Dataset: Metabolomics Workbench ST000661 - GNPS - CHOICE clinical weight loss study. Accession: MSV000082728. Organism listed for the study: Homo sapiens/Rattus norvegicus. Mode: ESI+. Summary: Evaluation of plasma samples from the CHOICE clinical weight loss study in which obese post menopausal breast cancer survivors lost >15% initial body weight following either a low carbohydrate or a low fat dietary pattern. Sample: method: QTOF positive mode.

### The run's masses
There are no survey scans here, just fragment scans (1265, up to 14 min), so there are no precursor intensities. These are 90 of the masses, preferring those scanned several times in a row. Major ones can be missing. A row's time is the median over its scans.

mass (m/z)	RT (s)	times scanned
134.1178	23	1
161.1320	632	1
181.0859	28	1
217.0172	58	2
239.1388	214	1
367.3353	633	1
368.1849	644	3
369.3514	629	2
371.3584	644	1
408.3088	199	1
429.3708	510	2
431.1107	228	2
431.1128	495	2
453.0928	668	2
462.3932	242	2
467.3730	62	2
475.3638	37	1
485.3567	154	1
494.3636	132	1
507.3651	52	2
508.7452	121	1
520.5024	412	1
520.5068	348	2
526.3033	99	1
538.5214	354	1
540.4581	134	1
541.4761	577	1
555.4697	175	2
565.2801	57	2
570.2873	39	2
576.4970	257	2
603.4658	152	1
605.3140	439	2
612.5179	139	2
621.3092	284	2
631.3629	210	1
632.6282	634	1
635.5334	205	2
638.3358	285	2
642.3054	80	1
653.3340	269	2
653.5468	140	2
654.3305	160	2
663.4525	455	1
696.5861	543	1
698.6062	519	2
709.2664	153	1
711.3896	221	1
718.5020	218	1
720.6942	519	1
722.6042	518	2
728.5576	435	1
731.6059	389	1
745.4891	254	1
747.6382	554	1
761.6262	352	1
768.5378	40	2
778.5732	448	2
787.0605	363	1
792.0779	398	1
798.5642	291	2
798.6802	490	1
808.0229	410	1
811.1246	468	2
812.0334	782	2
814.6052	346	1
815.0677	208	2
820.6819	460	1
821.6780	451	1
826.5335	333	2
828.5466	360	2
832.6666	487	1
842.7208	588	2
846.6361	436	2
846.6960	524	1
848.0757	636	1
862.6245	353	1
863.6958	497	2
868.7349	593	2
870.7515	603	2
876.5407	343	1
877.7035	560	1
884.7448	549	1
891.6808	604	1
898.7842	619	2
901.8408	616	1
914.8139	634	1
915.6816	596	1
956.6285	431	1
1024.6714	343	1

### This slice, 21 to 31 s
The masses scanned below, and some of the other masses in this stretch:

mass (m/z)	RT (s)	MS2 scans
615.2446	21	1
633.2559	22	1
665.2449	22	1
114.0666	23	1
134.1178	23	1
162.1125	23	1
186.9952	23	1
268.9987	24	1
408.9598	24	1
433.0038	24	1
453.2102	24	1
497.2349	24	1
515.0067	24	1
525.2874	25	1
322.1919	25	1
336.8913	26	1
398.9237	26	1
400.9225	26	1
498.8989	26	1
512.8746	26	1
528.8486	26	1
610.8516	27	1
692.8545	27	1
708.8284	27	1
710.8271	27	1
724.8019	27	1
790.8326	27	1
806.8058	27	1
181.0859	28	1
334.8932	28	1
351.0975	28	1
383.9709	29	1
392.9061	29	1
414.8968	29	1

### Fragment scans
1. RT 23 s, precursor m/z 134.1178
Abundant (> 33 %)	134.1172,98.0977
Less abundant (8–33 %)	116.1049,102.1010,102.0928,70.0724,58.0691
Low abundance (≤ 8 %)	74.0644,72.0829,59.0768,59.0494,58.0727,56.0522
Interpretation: Likely formula C6H15NO2 ([M+H]+, ion C6H16NO2+).

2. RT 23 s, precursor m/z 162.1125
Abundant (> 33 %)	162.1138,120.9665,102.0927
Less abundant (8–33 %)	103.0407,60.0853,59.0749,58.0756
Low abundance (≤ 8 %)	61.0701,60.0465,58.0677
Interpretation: Ion formula C7H16NO3+; adduct and structure open. A better scan would help confirm this.

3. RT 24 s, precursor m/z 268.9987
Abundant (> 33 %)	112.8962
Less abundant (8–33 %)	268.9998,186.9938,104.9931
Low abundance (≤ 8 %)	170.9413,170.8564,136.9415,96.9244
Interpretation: Reads as salt cluster ion (C6H9O6Na4+). Estimated probability 0.89.

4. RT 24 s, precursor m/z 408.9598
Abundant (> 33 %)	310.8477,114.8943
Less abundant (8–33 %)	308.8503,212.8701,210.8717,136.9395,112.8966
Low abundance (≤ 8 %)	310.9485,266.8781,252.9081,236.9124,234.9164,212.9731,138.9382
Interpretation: Likely inorganic or metal-containing ion. Estimated probability 0.80.

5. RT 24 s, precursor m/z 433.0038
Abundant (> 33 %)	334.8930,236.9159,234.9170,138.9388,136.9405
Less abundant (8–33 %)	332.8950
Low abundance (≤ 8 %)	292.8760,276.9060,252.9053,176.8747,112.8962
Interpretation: Likely inorganic or metal-containing ion. Estimated probability 0.80.

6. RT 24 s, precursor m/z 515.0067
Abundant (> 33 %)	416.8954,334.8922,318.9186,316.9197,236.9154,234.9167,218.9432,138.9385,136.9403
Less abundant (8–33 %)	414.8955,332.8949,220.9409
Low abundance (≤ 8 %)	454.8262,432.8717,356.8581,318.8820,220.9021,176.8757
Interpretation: Likely inorganic or metal-containing ion. Estimated probability 0.80.

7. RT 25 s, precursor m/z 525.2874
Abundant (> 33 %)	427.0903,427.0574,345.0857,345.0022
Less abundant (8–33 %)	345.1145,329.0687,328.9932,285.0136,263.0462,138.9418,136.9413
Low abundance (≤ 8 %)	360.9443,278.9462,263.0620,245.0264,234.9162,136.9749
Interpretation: Ion formula C22H46NaO12+; adduct and structure open. This ion alone may not settle the call. Some main peaks are unassigned, so the spectrum may be mixed.

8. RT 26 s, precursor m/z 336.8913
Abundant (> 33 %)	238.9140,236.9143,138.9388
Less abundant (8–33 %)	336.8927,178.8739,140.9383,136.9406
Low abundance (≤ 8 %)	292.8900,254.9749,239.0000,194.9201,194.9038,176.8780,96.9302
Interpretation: Likely inorganic or metal-containing ion. Estimated probability 0.80.

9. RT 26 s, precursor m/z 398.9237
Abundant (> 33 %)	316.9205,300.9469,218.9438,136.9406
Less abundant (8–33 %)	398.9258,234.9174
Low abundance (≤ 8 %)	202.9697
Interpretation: Likely inorganic or metal-containing ion. Estimated probability 0.80.

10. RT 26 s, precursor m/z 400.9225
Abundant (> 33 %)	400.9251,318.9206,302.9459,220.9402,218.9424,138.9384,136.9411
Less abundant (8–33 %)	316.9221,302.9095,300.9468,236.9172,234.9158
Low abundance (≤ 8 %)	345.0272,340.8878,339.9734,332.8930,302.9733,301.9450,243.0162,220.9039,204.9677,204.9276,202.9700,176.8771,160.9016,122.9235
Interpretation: Likely inorganic or metal-containing ion. Estimated probability 0.80.

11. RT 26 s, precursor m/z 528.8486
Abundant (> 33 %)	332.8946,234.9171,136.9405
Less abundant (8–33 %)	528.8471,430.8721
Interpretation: Likely inorganic or metal-containing ion. Estimated probability 0.80.

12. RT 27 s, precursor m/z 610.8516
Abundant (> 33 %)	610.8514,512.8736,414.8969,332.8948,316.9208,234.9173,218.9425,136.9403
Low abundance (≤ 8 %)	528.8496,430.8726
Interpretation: Likely inorganic or metal-containing ion. Estimated probability 0.80.

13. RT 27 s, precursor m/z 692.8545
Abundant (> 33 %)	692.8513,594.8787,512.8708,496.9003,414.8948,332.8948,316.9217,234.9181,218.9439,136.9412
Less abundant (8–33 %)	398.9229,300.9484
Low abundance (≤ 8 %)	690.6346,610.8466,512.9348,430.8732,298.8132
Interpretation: Likely inorganic or metal-containing ion. Estimated probability 0.80.

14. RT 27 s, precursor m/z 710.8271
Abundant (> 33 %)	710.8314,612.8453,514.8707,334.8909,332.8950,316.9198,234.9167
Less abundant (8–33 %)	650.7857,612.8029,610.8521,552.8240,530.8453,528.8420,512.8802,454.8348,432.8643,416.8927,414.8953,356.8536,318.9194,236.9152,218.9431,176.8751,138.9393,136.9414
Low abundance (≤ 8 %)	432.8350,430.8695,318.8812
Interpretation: Reads as salt cluster ion (C9H13O20PNa7K2+). Estimated probability 0.53.

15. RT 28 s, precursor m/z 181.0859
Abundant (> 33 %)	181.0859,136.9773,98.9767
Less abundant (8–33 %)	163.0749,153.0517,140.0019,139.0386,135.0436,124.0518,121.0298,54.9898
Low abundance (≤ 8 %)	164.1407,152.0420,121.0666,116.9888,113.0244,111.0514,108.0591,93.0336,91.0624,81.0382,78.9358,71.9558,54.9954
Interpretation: Ion formula C10H13O3+; adduct and structure open. Some main peaks are unassigned, so the spectrum may be mixed.

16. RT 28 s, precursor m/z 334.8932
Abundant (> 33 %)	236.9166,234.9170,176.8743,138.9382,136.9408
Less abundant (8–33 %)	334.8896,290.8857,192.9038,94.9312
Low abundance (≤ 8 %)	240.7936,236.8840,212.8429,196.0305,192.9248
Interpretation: Likely inorganic or metal-containing ion. Estimated probability 0.80.

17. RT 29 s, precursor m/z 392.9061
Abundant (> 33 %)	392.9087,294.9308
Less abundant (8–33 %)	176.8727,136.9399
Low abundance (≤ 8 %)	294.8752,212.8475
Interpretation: Likely inorganic or metal-containing ion. Estimated probability 0.80.

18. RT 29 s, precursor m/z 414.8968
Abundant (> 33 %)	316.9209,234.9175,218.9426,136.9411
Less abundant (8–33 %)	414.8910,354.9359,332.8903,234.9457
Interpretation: Likely inorganic or metal-containing ion. A better scan would help confirm this. Estimated probability 0.53.

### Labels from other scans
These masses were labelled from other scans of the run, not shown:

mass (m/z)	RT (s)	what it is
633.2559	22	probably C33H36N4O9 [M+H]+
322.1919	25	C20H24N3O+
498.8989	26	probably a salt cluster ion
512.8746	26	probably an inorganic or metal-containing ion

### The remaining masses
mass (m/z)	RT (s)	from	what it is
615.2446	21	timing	probably [M+H-H2O]+ of the molecule that gives 633.2559 (C33H36N4O9)
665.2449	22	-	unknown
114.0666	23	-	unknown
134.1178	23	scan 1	probably C6H15NO2 [M+H]+
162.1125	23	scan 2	probably C7H16NO3+
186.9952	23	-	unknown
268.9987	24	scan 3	probably a salt cluster ion
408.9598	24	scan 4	probably an inorganic or metal-containing ion
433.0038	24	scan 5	probably an inorganic or metal-containing ion
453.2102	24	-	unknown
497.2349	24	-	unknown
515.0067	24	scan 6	probably an inorganic or metal-containing ion
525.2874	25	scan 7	probably C22H46NaO12+ (the spectrum may be mixed)
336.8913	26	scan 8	probably an inorganic or metal-containing ion
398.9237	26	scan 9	probably an inorganic or metal-containing ion
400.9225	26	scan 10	probably an inorganic or metal-containing ion
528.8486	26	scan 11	probably an inorganic or metal-containing ion
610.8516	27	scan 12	probably an inorganic or metal-containing ion
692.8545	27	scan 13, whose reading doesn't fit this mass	unknown
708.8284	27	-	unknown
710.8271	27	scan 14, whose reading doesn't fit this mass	unknown
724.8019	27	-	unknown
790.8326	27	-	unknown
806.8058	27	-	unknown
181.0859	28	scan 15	probably C10H13O3+ (the spectrum may be mixed)
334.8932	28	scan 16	probably an inorganic or metal-containing ion
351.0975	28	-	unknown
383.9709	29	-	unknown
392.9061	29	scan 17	probably an inorganic or metal-containing ion
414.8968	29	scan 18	probably an inorganic or metal-containing ion

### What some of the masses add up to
- At 22 s, 2 masses probably come from one molecule, C33H36N4O9: 633.2559 [M+H]+ and 615.2446 [M+H-H2O]+.